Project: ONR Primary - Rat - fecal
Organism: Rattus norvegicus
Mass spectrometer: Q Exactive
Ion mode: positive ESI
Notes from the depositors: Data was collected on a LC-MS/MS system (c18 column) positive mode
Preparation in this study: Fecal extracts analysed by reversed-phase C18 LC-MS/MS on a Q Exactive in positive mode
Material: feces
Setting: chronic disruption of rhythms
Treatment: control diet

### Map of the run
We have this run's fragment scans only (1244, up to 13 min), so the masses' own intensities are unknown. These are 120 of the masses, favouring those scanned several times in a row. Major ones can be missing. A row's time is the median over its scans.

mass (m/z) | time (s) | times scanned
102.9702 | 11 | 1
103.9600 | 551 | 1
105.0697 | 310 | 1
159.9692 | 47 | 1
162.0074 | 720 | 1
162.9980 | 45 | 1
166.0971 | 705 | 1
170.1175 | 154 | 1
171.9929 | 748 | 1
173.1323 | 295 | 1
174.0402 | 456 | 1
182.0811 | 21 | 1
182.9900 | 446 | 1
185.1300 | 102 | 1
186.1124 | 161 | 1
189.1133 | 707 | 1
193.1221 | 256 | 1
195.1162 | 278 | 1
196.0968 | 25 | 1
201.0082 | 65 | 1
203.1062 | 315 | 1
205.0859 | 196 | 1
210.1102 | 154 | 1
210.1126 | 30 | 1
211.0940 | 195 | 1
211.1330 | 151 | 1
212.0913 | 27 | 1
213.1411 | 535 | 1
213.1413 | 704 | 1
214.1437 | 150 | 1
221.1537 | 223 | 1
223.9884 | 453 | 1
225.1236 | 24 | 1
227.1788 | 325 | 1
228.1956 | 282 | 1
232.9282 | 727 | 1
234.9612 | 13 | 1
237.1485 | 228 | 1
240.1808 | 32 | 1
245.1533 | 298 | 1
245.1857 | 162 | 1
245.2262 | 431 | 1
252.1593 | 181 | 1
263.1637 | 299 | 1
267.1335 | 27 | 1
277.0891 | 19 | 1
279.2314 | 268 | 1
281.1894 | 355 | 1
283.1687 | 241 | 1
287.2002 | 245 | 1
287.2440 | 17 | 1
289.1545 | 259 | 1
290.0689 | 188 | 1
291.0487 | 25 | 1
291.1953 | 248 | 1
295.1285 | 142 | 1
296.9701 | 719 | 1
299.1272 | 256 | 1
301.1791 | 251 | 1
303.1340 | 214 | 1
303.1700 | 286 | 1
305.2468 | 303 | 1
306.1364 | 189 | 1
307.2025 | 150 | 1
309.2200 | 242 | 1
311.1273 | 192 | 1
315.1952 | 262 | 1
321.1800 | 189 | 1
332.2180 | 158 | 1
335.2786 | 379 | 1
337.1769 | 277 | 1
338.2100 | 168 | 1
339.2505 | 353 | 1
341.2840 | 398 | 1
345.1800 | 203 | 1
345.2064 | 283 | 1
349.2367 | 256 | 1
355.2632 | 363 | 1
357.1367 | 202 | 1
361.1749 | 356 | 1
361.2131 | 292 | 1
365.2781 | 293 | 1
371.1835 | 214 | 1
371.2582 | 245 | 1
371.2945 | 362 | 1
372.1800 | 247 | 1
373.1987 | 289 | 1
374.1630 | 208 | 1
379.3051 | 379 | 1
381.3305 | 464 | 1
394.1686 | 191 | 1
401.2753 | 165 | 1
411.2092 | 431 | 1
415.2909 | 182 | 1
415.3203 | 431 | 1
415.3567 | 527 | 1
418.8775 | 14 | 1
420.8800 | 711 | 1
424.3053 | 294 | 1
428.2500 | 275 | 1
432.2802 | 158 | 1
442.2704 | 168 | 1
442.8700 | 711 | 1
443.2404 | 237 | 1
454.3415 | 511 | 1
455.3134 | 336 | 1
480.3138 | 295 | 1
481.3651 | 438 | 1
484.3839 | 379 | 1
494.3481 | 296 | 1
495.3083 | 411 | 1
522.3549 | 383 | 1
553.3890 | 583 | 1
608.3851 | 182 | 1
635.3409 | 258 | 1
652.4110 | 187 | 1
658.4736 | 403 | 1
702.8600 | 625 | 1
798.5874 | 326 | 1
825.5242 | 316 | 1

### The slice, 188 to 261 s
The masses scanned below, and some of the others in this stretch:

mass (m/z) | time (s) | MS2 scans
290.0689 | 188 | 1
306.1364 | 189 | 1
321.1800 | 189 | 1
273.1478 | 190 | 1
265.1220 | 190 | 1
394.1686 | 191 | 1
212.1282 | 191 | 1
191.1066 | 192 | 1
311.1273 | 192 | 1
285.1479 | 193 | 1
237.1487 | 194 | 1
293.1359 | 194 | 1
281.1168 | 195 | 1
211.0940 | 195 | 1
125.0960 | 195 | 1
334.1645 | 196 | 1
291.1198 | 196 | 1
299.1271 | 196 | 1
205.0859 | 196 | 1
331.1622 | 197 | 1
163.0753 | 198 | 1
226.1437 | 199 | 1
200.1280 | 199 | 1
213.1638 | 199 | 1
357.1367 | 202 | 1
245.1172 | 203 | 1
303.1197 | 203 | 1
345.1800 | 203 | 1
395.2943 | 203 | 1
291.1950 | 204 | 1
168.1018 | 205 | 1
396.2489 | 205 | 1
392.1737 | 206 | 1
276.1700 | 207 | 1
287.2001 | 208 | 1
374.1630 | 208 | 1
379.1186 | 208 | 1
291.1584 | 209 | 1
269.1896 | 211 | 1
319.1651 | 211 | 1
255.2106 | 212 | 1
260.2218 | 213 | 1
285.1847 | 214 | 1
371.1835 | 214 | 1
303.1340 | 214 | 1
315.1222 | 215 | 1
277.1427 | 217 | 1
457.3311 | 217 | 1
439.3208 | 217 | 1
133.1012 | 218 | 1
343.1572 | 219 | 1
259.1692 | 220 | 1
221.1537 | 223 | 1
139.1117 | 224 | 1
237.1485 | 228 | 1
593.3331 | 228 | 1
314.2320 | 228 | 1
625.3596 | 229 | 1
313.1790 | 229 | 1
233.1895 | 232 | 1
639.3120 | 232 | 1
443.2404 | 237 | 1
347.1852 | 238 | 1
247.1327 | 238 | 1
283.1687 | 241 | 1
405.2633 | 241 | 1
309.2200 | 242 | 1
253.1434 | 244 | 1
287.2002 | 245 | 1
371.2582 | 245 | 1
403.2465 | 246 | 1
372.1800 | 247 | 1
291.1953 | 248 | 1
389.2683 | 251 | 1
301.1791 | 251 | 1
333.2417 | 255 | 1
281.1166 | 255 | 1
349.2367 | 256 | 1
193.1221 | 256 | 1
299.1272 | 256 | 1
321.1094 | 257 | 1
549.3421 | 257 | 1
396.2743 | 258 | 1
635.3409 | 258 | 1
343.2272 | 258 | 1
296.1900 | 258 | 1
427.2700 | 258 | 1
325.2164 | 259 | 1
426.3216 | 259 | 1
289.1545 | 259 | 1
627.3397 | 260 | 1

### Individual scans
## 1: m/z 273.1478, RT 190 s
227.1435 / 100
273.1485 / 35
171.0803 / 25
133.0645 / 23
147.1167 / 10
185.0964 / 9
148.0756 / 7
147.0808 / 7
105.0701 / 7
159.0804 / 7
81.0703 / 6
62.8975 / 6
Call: The ion is C17H21O3+.
Peak assignments:
81.0703 C6H9+ loss of C11H12O3
105.0701 C8H9+ loss of C9H12O3
133.0645 C9H9O+ loss of C8H12O2
147.0808 C10H11O+ loss of C7H10O2
147.1167 C11H15+ loss of C6H6O3
159.0804 C11H11O+ loss of C6H10O2
171.0803 C12H11O+ loss of C5H10O2
185.0964 C13H13O+ loss of C4H8O2
227.1435 C16H19O+ loss of CH2O2
273.1485 C17H21O3+ (precursor)

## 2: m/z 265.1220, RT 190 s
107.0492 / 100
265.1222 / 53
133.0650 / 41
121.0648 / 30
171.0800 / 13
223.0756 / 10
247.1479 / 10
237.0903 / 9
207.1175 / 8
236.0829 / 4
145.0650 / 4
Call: The ion is C18H17O2+.
Peak assignments:
107.0492 C7H7O+ loss of C11H10O
121.0648 C8H9O+ loss of C10H8O
133.0650 C9H9O+ loss of C9H8O
145.0650 C10H9O+ loss of C8H8O
171.0800 C12H11O+ loss of C6H6O
207.1175 C16H15+ loss of C2H2O2
223.0756 C15H11O2+ loss of C3H6
237.0903 C16H13O2+ loss of C2H4
265.1222 C18H17O2+ (precursor)
Structure candidates, most likely first:
0.06 5,6,11,12-tetrahydrochrysene-2,8-diol, Oc1ccc2c(c1)CCC1=C2CCc2cc(O)ccc21 as [M+H]+
0.04 3'-methyl-2,2'-spirobi[1,3-dihydroindene]-1',5,5'-triol, CC1c2cc(O)ccc2C(O)C12Cc1ccc(O)cc1C2 as [M+H-H2O]+
0.90 none of these

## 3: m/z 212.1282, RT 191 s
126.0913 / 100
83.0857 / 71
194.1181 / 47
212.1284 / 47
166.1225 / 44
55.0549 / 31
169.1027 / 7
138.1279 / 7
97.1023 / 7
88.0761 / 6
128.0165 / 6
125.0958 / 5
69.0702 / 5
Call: Ion C11H18NO3+, likely [M+H]+ of C11H17NO3; structure open.
Peak assignments:
55.0549 C4H7+ loss of C7H11NO3
69.0702 C5H9+ loss of C6H9NO3
83.0857 C6H11+ loss of C5H7NO3
88.0761 C4H10NO+ loss of C7H8O2
125.0958 C8H13O+ loss of C3H5NO2
126.0913 C7H12NO+ loss of C4H6O2
138.1279 C9H16N+ loss of C2H2O3
166.1225 C10H16NO+ loss of CH2O2
194.1181 C11H16NO2+ loss of H2O
212.1284 C11H18NO3+ (precursor)

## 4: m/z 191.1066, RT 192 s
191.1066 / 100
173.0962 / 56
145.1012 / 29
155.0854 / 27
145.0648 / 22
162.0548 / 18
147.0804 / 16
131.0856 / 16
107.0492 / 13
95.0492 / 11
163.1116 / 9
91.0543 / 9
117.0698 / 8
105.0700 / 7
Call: The ion is C12H15O2+.
Peak assignments:
91.0543 C7H7+ loss of C5H8O2
95.0492 C6H7O+ loss of C6H8O
105.0700 C8H9+ loss of C4H6O2
107.0492 C7H7O+ loss of C5H8O
117.0698 C9H9+ loss of C3H6O2
131.0856 C10H11+ loss of C2H4O2
145.0648 C10H9O+ loss of C2H6O
145.1012 C11H13+ loss of CH2O2
147.0804 C10H11O+ loss of C2H4O
155.0854 C12H11+ loss of 2 H2O
163.1116 C11H15O+ loss of CO
173.0962 C12H13O+ loss of H2O
191.1066 C12H15O2+ (precursor)

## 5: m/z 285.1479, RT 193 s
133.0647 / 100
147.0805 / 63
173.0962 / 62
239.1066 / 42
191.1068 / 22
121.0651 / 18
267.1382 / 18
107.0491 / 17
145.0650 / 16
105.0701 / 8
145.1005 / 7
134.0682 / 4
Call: The ion is C18H21O3+.
Peak assignments:
105.0701 C8H9+ loss of C10H12O3
107.0491 C7H7O+ loss of C11H14O2
121.0651 C8H9O+ loss of C10H12O2
133.0647 C9H9O+ loss of C9H12O2
145.0650 C10H9O+ loss of C8H12O2
145.1005 C11H13+ loss of C7H8O3
147.0805 C10H11O+ loss of C8H10O2
173.0962 C12H13O+ loss of C6H8O2
191.1068 C12H15O2+ loss of C6H6O
239.1066 C16H15O2+ loss of C2H6O
267.1382 C18H19O2+ loss of H2O

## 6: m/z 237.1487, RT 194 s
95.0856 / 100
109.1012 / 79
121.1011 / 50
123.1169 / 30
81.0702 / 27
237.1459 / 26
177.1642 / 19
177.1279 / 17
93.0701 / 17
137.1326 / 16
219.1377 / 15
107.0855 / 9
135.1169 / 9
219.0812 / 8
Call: The ion is C14H21O3+.
Peak assignments:
81.0702 C6H9+ loss of C8H12O3
93.0701 C7H9+ loss of C7H12O3
95.0856 C7H11+ loss of C7H10O3
107.0855 C8H11+ loss of C6H10O3
109.1012 C8H13+ loss of C6H8O3
121.1011 C9H13+ loss of C5H8O3
123.1169 C9H15+ loss of C5H6O3
135.1169 C10H15+ loss of C4H6O3
137.1326 C10H17+ loss of C4H4O3
177.1279 C12H17O+ loss of C2H4O2
219.1377 C14H19O2+ loss of H2O

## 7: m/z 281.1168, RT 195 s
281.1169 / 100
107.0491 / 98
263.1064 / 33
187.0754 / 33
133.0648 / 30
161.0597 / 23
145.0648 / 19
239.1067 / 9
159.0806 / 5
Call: The ion is C18H17O3+.
Peak assignments:
107.0491 C7H7O+ loss of C11H10O2
133.0648 C9H9O+ loss of C9H8O2
145.0648 C10H9O+ loss of C8H8O2
159.0806 C11H11O+ loss of C7H6O2
161.0597 C10H9O2+ loss of C8H8O
187.0754 C12H11O2+ loss of C6H6O
239.1067 C16H15O2+ loss of C2H2O
263.1064 C18H15O2+ loss of H2O
281.1169 C18H17O3+ (precursor)

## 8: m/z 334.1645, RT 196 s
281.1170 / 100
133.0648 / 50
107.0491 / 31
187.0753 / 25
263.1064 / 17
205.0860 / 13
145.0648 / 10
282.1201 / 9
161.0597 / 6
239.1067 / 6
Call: Ion C18H24NO5+, likely [M+NH4]+ of C18H20O5; structure open.
Peak assignments:
107.0491 C7H7O+
133.0648 C9H9O+
145.0648 C10H9O+ loss of C8H15NO4
161.0597 C10H9O2+ loss of C8H15NO3
187.0753 C12H11O2+ loss of C6H13NO3
205.0860 C12H13O3+ loss of C6H11NO2
239.1067 C16H15O2+
263.1064 C18H15O2+
281.1170 C18H17O3+ loss of 2 H2O + NH3

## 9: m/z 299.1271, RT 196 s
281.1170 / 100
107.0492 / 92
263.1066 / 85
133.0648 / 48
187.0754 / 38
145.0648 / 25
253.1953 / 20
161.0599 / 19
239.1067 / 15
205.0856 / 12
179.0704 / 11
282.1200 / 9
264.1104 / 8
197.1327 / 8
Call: Elutes with scan 8, and the two masses fit one molecule, C18H20O5, as [M+NH4]+ there and [M+H-H2O]+ here. From this scan alone: Formula C18H18O4, ion [M+H]+. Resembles Enterolactone (Oc1cccc(CC2COC(=O)C2Cc2cccc(O)c2)c1) but not peak for peak; possibly an isomer. (Furanoid lignans).
Peak assignments:
107.0492 C7H7O+ loss of C11H12O3
133.0648 C9H9O+ loss of C9H10O3
145.0648 C10H9O+ loss of C8H10O3
161.0599 C10H9O2+ loss of C8H10O2
179.0704 C10H11O3+ loss of C8H8O
187.0754 C12H11O2+ loss of C6H8O2
205.0856 C12H13O3+ loss of C6H6O
239.1067 C16H15O2+ loss of C2H4O2
263.1066 C18H15O2+ loss of 2 H2O
281.1170 C18H17O3+ loss of H2O

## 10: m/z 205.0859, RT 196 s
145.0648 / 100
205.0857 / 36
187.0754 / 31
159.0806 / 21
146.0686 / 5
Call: The ion is C12H13O3+.
Peak assignments:
145.0648 C10H9O+ loss of C2H4O2
159.0806 C11H11O+ loss of CH2O2
187.0754 C12H11O2+ loss of H2O
205.0857 C12H13O3+ (precursor)

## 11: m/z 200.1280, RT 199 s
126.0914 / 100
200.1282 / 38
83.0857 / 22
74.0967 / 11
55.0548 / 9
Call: Ion C10H18NO3+, likely [M+H]+ of C10H17NO3; structure open.
Peak assignments:
55.0548 C4H7+ loss of C6H11NO3
74.0967 C4H12N+ loss of C6H6O3
83.0857 C6H11+ loss of C4H7NO3
126.0914 C7H12NO+ loss of C3H6O2
200.1282 C10H18NO3+ (precursor)

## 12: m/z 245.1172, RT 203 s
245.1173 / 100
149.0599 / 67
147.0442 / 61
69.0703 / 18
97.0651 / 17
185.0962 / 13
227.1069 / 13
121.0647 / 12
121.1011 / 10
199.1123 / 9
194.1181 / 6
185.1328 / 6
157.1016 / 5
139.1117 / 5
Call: The ion is C15H17O3+.
Peak assignments:
69.0703 C5H9+ loss of C10H8O3
97.0651 C6H9O+ loss of C9H8O2
121.0647 C8H9O+ loss of C7H8O2
121.1011 C9H13+ loss of C6H4O3
147.0442 C9H7O2+ loss of C6H10O
149.0599 C9H9O2+ loss of C6H8O
157.1016 C12H13+ loss of C3H4O3
185.0962 C13H13O+ loss of C2H4O2
199.1123 C14H15O+ loss of CH2O2
227.1069 C15H15O2+ loss of H2O
245.1173 C15H17O3+ (precursor)

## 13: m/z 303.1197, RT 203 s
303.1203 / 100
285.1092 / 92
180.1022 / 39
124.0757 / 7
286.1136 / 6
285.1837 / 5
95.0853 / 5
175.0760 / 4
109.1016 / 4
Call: Ion C15H20NaO5+, likely [M+Na]+ of C15H20O5; structure open.
Peak assignments:
95.0853 C7H11+
109.1016 C8H13+ loss of C7H7NaO5
175.0760 C11H11O2+ loss of C4H9NaO3
285.1092 C15H18NaO4+ loss of H2O
303.1203 C15H20NaO5+ (precursor)

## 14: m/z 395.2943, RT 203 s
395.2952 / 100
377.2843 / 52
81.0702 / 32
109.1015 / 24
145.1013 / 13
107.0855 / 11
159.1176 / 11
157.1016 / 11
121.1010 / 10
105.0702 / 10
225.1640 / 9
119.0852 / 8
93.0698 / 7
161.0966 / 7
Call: The ion is C27H39O2+. Class: Steroids and steroid derivatives.
Peak assignments:
81.0702 C6H9+
93.0698 C7H9+
105.0702 C8H9+
107.0855 C8H11+
109.1015 C8H13+
119.0852 C9H11+
121.1010 C9H13+
145.1013 C11H13+
157.1016 C12H13+
159.1176 C12H15+
161.0966 C11H13O+
225.1640 C17H21+ loss of C10H18O2
377.2843 C27H37O+ loss of H2O
395.2952 C27H39O2+ (precursor)

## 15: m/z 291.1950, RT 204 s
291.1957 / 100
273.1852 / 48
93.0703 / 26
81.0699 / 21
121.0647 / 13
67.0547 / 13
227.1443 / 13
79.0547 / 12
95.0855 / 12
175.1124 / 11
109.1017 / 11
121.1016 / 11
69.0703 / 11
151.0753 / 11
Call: The ion is C18H27O3+.
Peak assignments:
67.0547 C5H7+
69.0703 C5H9+
79.0547 C6H7+
81.0699 C6H9+
93.0703 C7H9+ loss of C11H18O3
95.0855 C7H11+ loss of C11H16O3
109.1017 C8H13+ loss of C10H14O3
121.0647 C8H9O+ loss of C10H18O2
121.1016 C9H13+ loss of C9H14O3
151.0753 C9H11O2+ loss of C9H16O
175.1124 C12H15O+ loss of C6H12O2
227.1443 C16H19O+
273.1852 C18H25O2+ loss of H2O
291.1957 C18H27O3+ (precursor)

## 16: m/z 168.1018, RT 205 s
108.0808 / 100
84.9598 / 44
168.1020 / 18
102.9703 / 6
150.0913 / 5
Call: Ion C9H14NO2+, likely [M+H]+ of C9H13NO2; structure open.
Peak assignments:
108.0808 C7H10N+ loss of C2H4O2
150.0913 C9H12NO+ loss of H2O
168.1020 C9H14NO2+ (precursor)

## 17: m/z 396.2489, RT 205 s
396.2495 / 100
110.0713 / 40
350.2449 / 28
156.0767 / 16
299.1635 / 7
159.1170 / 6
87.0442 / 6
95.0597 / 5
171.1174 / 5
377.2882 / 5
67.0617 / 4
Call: Ion C20H34N3O5+, likely [M+H]+ of C20H33N3O5; structure open. Class: Carboxylic acids and derivatives.
Peak assignments:
87.0442 C4H7O2+
95.0597 C5H7N2+
110.0713 C5H8N3+
156.0767 C6H10N3O2+
159.1170 C12H15+
171.1174 C13H15+
299.1635 C19H23O3+
350.2449 C19H32N3O3+ loss of CH2O2
396.2495 C20H34N3O5+ (precursor)
Structure candidates for C20H33N3O5 [M+H]+, most likely first:
0.20 O=C(O)CCCCCCCCCCCCC(=O)NC(Cc1cnc[nH]1)C(=O)O (in silico)
0.80 none of these

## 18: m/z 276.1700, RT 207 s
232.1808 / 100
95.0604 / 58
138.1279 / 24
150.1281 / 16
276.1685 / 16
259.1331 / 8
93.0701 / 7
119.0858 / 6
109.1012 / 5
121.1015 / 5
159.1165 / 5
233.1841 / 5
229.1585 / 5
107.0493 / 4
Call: The ion is C15H22N3O2+.
Peak assignments:
93.0701 C7H9+ loss of C8H13N3O2
95.0604 C5H7N2+ loss of C10H15NO2
107.0493 C7H7O+ loss of C8H15N3O
109.1012 C8H13+ loss of C7H9N3O2
119.0858 C9H11+ loss of C6H11N3O2
121.1015 C9H13+ loss of C6H9N3O2
138.1279 C9H16N+ loss of C6H6N2O2
150.1281 C10H16N+ loss of C5H6N2O2
159.1165 C12H15+ loss of C3H7N3O2
232.1808 C14H22N3+ loss of CO2
276.1685 C15H22N3O2+ (precursor)
Structure candidates for C15H21N3O2 [M+H]+, most likely first:
0.12 CCCCCc1cccn1C(Cc1cnc[nH]1)C(=O)O (in silico)
0.88 none of these

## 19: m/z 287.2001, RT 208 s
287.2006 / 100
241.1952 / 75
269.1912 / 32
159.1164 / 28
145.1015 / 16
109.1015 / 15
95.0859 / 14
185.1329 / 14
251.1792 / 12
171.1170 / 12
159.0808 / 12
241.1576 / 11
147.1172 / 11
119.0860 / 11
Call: The ion is C19H27O2+.
Peak assignments:
95.0859 C7H11+ loss of C12H16O2
109.1015 C8H13+ loss of C11H14O2
119.0860 C9H11+ loss of C10H16O2
145.1015 C11H13+ loss of C8H14O2
147.1172 C11H15+ loss of C8H12O2
159.0808 C11H11O+ loss of C8H16O
159.1164 C12H15+ loss of C7H12O2
171.1170 C13H15+ loss of C6H12O2
185.1329 C14H17+ loss of C5H10O2
241.1952 C18H25+ loss of CH2O2
251.1792 C19H23+ loss of 2 H2O
269.1912 C19H25O+ loss of H2O
287.2006 C19H27O2+ (precursor)

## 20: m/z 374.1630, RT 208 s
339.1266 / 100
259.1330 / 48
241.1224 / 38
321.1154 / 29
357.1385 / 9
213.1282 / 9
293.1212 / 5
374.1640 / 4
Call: The ion is C17H28NO6S+.
Peak assignments:
213.1282 C15H17O+
241.1224 C16H17O2+
259.1330 C16H19O3+
293.1212 C16H21O3S+
321.1154 C17H21O4S+ loss of 2 H2O + NH3
339.1266 C17H23O5S+ loss of H2O + NH3
357.1385 C17H25O6S+ loss of NH3
374.1640 C17H28NO6S+ (precursor)

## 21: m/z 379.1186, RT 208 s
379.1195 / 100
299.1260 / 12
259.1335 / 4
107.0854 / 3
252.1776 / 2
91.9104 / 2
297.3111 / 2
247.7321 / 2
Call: Ion C17H24NaO6S+, likely [M+Na]+ of C17H24O6S; structure open. Another ion of the same compound would help confirm this.
Peak assignments:
107.0854 C8H11+
299.1260 C16H20NaO4+ loss of CH4O2S
379.1195 C17H24NaO6S+ (precursor)

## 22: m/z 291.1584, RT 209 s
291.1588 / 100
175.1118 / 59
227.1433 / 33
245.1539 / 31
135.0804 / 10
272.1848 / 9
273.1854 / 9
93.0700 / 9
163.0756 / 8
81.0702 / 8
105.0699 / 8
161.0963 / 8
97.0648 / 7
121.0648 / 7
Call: Tentative composition C17H23O4+.
Peak assignments:
81.0702 C6H9+
93.0700 C7H9+ loss of C10H14O4
97.0648 C6H9O+ loss of C11H14O3
105.0699 C8H9+ loss of C9H14O4
121.0648 C8H9O+ loss of C9H14O3
135.0804 C9H11O+ loss of C8H12O3
161.0963 C11H13O+ loss of C6H10O3
163.0756 C10H11O2+ loss of C7H12O2
175.1118 C12H15O+ loss of C5H8O3
227.1433 C16H19O+ loss of CH2O2 + H2O
245.1539 C16H21O2+ loss of CH2O2
291.1588 C17H23O4+ (precursor)

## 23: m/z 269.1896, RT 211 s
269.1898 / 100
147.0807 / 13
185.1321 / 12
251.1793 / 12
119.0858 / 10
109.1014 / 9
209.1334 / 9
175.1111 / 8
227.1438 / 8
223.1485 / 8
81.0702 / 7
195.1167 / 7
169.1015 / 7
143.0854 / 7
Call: The ion is C19H25O+.
Peak assignments:
81.0702 C6H9+ loss of C13H16O
109.1014 C8H13+ loss of C11H12O
119.0858 C9H11+ loss of C10H14O
143.0854 C11H11+ loss of C8H14O
147.0807 C10H11O+ loss of C9H14
169.1015 C13H13+ loss of C6H12O
175.1111 C12H15O+ loss of C7H10
185.1321 C14H17+ loss of C5H8O
195.1167 C15H15+ loss of C4H10O
209.1334 C16H17+ loss of C3H8O
223.1485 C17H19+ loss of C2H6O
227.1438 C16H19O+ loss of C3H6
251.1793 C19H23+ loss of H2O
269.1898 C19H25O+ (precursor)

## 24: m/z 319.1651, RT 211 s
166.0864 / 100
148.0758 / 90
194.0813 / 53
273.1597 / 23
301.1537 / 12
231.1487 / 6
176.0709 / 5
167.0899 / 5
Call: Ion C17H23N2O4+, likely [M+H]+ of C17H22N2O4; structure open.
Peak assignments:
148.0758 C9H10NO+ loss of C8H13NO3
166.0864 C9H12NO2+ loss of C8H11NO2
176.0709 C10H10NO2+ loss of C7H13NO2
194.0813 C10H12NO3+ loss of C7H11NO
231.1487 C14H19N2O+ loss of C3H4O3
273.1597 C16H21N2O2+ loss of CH2O2
301.1537 C17H21N2O3+ loss of H2O

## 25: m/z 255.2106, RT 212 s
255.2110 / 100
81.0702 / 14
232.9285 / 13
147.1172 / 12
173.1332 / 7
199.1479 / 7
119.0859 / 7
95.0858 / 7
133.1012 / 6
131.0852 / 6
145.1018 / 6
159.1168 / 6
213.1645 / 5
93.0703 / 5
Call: The ion is C19H27+.
Peak assignments:
81.0702 C6H9+ loss of C13H18
93.0703 C7H9+ loss of C12H18
95.0858 C7H11+ loss of C12H16
119.0859 C9H11+ loss of C10H16
131.0852 C10H11+ loss of C9H16
133.1012 C10H13+ loss of C9H14
145.1018 C11H13+ loss of C8H14
147.1172 C11H15+ loss of C8H12
159.1168 C12H15+ loss of C7H12
173.1332 C13H17+ loss of C6H10
199.1479 C15H19+ loss of C4H8
213.1645 C16H21+ loss of C3H6
255.2110 C19H27+ (precursor)
Structure candidates for C19H30O2 [M+H-2H2O]+, most likely first:
0.07 CC12C=CCC1C1C(O)CC3CC(O)CCC3(C)C1CC2
0.05 CC12C=CC3C(CCC4CC(O)CCC43C)C1CCC2O
0.03 Cetadiol, CC12CCC3C(CC=C4CC(O)CCC43C)C1CC(O)C2
0.85 none of these

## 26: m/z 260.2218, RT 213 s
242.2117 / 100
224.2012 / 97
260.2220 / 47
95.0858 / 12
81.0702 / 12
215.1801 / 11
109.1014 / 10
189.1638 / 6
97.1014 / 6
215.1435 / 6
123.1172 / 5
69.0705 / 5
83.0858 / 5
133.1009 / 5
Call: Ion C14H30NO3+, likely [M+H]+ of C14H29NO3; structure open. Class: Fatty Acyls.
Peak assignments:
69.0705 C5H9+ loss of C9H21NO3
81.0702 C6H9+
83.0858 C6H11+ loss of C8H19NO3
95.0858 C7H11+
97.1014 C7H13+ loss of C7H17NO3
109.1014 C8H13+
123.1172 C9H15+
133.1009 C10H13+
189.1638 C14H21+
224.2012 C14H26NO+ loss of 2 H2O
242.2117 C14H28NO2+ loss of H2O
260.2220 C14H30NO3+ (precursor)

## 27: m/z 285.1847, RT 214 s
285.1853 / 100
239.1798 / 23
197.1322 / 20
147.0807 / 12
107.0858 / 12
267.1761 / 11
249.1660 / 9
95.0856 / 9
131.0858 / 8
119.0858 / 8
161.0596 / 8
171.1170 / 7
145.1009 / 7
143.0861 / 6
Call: The ion is C19H25O2+.
Peak assignments:
95.0856 C7H11+ loss of C12H14O2
107.0858 C8H11+ loss of C11H14O2
119.0858 C9H11+ loss of C10H14O2
131.0858 C10H11+ loss of C9H14O2
143.0861 C11H11+ loss of C8H14O2
145.1009 C11H13+ loss of C8H12O2
147.0807 C10H11O+ loss of C9H14O
161.0596 C10H9O2+ loss of C9H16
171.1170 C13H15+ loss of C6H10O2
197.1322 C15H17+ loss of C4H8O2
239.1798 C18H23+ loss of CH2O2
285.1853 C19H25O2+ (precursor)

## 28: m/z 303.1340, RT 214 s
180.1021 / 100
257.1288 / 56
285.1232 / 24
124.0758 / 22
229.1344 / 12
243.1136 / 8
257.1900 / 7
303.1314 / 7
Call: Ion C16H19N2O4+, likely [M+H]+ of C16H18N2O4; structure open.
Peak assignments:
124.0758 C7H10NO+ loss of C9H9NO3
180.1021 C10H14NO2+ loss of C6H5NO2
229.1344 C14H17N2O+ loss of C2H2O3
243.1136 C14H15N2O2+ loss of C2H4O2
257.1288 C15H17N2O2+ loss of CH2O2
285.1232 C16H17N2O3+ loss of H2O
303.1314 C16H19N2O4+ (precursor)
Structure candidates for C16H18N2O4 [M+H]+, most likely first:
0.17 C=CC1=C(C)C(=CC2=C(C)C(CCC(=O)O)C(=O)N2)NC1=O
0.83 none of these

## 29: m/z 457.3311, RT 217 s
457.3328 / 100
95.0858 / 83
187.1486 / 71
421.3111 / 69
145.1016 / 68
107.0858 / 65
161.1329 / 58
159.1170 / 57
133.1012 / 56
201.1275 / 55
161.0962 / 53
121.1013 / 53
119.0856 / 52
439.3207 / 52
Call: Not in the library, but it fragments like 9-acetyl-17-hydroxy-10,14-dimethyl-20-oxahexacyclo[11.9.0.0<2,10>.0<4,9>.0<14, 19>.0<19,21>]docosane (CC(=O)C12CCCCC1CC1C3CC4OC45CC(O)CCC5(C)C3CCC12C) offset by +70.0419 = +C4H6O. Likely C29H44O4, observed as [M+H]+. Treat the relationship as a lead only.
Peak assignments:
95.0858 C7H11+
107.0858 C8H11+
119.0856 C9H11+
121.1013 C9H13+
133.1012 C10H13+
145.1016 C11H13+
159.1170 C12H15+
161.0962 C11H13O+
161.1329 C12H17+
187.1486 C14H19+
201.1275 C14H17O+
421.3111 C29H41O2+ loss of 2 H2O
439.3207 C29H43O3+ loss of H2O
457.3328 C29H45O4+ (precursor)

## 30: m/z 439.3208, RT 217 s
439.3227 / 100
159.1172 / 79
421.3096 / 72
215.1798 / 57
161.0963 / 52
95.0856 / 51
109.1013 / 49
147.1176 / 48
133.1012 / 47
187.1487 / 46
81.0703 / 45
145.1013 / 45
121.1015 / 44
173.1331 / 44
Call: Comes out with scan 29, and the two masses fit one molecule, C29H44O4, as [M+H]+ there and [M+H-H2O]+ here. That would make the ion C29H43O3+.
Peak assignments:
81.0703 C6H9+
95.0856 C7H11+
109.1013 C8H13+
121.1015 C9H13+
133.1012 C10H13+
145.1013 C11H13+
147.1176 C11H15+
159.1172 C12H15+
161.0963 C11H13O+
173.1331 C13H17+
187.1487 C14H19+
421.3096 C29H41O2+ loss of H2O
439.3227 C29H43O3+ (precursor)

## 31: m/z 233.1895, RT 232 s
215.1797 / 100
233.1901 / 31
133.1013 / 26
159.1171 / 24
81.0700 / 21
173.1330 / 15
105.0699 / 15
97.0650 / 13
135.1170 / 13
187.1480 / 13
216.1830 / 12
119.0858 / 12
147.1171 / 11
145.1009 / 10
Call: The ion is C16H25O+.
Peak assignments:
81.0700 C6H9+ loss of C10H16O
97.0650 C6H9O+ loss of C10H16
105.0699 C8H9+ loss of C8H16O
119.0858 C9H11+ loss of C7H14O
133.1013 C10H13+ loss of C6H12O
135.1170 C10H15+ loss of C6H10O
145.1009 C11H13+ loss of C5H12O
147.1171 C11H15+ loss of C5H10O
159.1171 C12H15+ loss of C4H10O
173.1330 C13H17+ loss of C3H8O
187.1480 C14H19+ loss of C2H6O
215.1797 C16H23+ loss of H2O
233.1901 C16H25O+ (precursor)

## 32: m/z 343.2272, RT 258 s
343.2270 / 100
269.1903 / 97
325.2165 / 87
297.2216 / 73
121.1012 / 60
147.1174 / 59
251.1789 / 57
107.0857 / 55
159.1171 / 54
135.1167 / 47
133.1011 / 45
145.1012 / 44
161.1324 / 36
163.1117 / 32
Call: The ion is C22H31O3+.
Peak assignments:
107.0857 C8H11+
121.1012 C9H13+
133.1011 C10H13+
135.1167 C10H15+
145.1012 C11H13+ loss of C11H18O3
147.1174 C11H15+ loss of C11H16O3
159.1171 C12H15+ loss of C10H16O3
161.1324 C12H17+ loss of C10H14O3
163.1117 C11H15O+ loss of C11H16O2
251.1789 C19H23+ loss of C3H8O3
269.1903 C19H25O+ loss of C3H6O2
297.2216 C21H29O+ loss of CH2O2
325.2165 C22H29O2+ loss of H2O
343.2270 C22H31O3+ (precursor)

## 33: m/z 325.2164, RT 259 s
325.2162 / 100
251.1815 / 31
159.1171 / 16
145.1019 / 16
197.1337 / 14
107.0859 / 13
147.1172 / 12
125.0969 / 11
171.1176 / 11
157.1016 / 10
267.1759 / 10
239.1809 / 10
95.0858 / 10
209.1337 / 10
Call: Tentative composition C22H29O2+.
Peak assignments:
95.0858 C7H11+
107.0859 C8H11+
125.0969 C8H13O+
145.1019 C11H13+ loss of C11H16O2
147.1172 C11H15+ loss of C11H14O2
157.1016 C12H13+ loss of C10H16O2
159.1171 C12H15+ loss of C10H14O2
171.1176 C13H15+ loss of C9H14O2
209.1337 C16H17+ loss of C6H12O2
267.1759 C19H23O+ loss of C3H6O
325.2162 C22H29O2+ (precursor)

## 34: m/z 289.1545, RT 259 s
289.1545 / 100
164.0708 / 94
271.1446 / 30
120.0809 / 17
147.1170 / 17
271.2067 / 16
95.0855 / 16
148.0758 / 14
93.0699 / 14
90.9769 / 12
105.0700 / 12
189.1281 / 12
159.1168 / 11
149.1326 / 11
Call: The ion is C16H21N2O3+.
Peak assignments:
93.0699 C7H9+ loss of C9H12N2O3
95.0855 C7H11+ loss of C9H10N2O3
105.0700 C8H9+ loss of C8H12N2O3
120.0809 C8H10N+ loss of C8H11NO3
147.1170 C11H15+ loss of C5H6N2O3
148.0758 C9H10NO+ loss of C7H11NO2
149.1326 C11H17+ loss of C5H4N2O3
159.1168 C12H15+ loss of C4H6N2O3
164.0708 C9H10NO2+ loss of C7H11NO
189.1281 C13H17O+ loss of C3H4N2O2
271.1446 C16H19N2O2+ loss of H2O
289.1545 C16H21N2O3+ (precursor)

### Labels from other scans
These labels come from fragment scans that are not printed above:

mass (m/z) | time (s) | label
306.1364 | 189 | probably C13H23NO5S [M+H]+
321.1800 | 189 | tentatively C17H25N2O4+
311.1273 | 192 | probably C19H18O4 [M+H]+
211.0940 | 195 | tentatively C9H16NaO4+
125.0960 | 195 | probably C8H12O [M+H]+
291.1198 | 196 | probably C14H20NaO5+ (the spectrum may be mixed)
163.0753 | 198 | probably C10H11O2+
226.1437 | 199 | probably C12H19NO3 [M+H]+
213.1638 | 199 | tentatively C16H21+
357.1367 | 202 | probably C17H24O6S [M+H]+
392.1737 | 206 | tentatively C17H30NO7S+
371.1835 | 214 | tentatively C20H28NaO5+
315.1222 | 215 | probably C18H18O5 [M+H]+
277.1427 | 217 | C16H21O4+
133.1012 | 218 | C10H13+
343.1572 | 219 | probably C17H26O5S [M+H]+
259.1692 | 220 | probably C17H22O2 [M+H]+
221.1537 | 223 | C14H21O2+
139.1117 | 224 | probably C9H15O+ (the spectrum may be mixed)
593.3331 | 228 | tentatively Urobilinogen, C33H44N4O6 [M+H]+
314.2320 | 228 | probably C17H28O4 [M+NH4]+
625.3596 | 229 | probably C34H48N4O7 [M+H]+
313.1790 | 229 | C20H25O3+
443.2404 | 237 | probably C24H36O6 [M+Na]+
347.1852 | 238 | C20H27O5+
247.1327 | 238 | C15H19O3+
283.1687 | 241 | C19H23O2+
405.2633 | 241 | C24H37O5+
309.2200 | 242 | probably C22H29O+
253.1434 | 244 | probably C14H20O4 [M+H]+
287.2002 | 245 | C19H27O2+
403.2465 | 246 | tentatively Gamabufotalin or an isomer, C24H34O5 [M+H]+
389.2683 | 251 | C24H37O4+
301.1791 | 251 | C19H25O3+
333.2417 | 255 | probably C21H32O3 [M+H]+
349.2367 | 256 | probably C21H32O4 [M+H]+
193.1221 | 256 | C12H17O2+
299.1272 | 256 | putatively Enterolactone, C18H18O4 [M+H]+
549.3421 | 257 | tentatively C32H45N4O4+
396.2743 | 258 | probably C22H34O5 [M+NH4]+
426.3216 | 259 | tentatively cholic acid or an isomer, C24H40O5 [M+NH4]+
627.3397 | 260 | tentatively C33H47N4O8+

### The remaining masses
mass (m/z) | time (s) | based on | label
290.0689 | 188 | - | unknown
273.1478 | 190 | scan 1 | C17H21O3+
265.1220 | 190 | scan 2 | C18H17O2+
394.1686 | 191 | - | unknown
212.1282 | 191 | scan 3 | probably C11H17NO3 [M+H]+
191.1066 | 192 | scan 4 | C12H15O2+
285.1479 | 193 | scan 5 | C18H21O3+
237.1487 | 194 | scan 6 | C14H21O3+
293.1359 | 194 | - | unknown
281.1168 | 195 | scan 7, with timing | probably [M+H-H2O]+ of the molecule that gives 299.1271 (tentatively Enterolactone or an isomer)
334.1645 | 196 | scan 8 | probably C18H20O5 [M+NH4]+
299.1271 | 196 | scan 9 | tentatively Enterolactone or an isomer, C18H18O4 [M+H]+
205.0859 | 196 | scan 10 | C12H13O3+
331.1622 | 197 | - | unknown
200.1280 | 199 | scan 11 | probably C10H17NO3 [M+H]+
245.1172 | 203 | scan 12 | C15H17O3+
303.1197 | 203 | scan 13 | probably C15H20O5 [M+Na]+
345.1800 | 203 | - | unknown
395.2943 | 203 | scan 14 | C27H39O2+
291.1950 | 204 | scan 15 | C18H27O3+
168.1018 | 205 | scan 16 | probably C9H13NO2 [M+H]+
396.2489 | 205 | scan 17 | probably C20H33N3O5 [M+H]+
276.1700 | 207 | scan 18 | C15H22N3O2+
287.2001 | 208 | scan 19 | C19H27O2+
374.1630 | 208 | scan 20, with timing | probably [M+NH4]+ of the molecule that gives 379.1186 (C17H24O6S)
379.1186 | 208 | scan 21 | probably C17H24O6S [M+Na]+
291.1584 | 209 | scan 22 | tentatively C17H23O4+
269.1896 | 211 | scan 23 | C19H25O+
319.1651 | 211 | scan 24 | probably C17H22N2O4 [M+H]+
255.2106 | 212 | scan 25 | C19H27+
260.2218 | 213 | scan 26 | probably C14H29NO3 [M+H]+
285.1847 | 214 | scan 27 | C19H25O2+
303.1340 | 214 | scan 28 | probably C16H18N2O4 [M+H]+
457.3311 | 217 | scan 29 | probably C29H44O4 [M+H]+
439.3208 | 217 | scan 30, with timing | probably [M+H-H2O]+ of the molecule that gives 457.3311 (C29H44O4)
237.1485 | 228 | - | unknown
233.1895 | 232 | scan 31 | C16H25O+
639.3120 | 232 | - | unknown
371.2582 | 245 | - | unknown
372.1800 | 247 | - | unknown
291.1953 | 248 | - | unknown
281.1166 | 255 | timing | probably [M+H-H2O]+ of the molecule that gives 299.1272 (putatively Enterolactone)
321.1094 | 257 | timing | probably [M+Na]+ of the molecule that gives 299.1272 (putatively Enterolactone)
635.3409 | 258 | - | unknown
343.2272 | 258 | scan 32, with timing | probably [M+H-2H2O]+ of the molecule that gives 396.2743 (C22H34O5)
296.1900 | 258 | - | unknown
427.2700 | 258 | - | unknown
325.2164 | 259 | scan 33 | tentatively C22H29O2+
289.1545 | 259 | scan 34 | C16H21N2O3+

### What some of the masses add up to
- At 196 s, 2 masses probably come from one molecule, tentatively Enterolactone or an isomer (C18H18O4): 299.1271 [M+H]+ and 281.1168 [M+H-H2O]+.
- At 208 s, 2 masses probably come from one molecule, C17H24O6S: 379.1186 [M+Na]+ and 374.1630 [M+NH4]+.
- At 217 s, 2 masses probably come from one molecule, C29H44O4: 457.3311 [M+H]+ and 439.3208 [M+H-H2O]+.
- At 256 s, 3 masses probably come from one molecule, putatively Enterolactone (C18H18O4): 299.1272 [M+H]+, 321.1094 [M+Na]+ and 281.1166 [M+H-H2O]+.
- At 258 s, 2 masses probably come from one molecule, C22H34O5: 396.2743 [M+NH4]+ and 343.2272 [M+H-2H2O]+.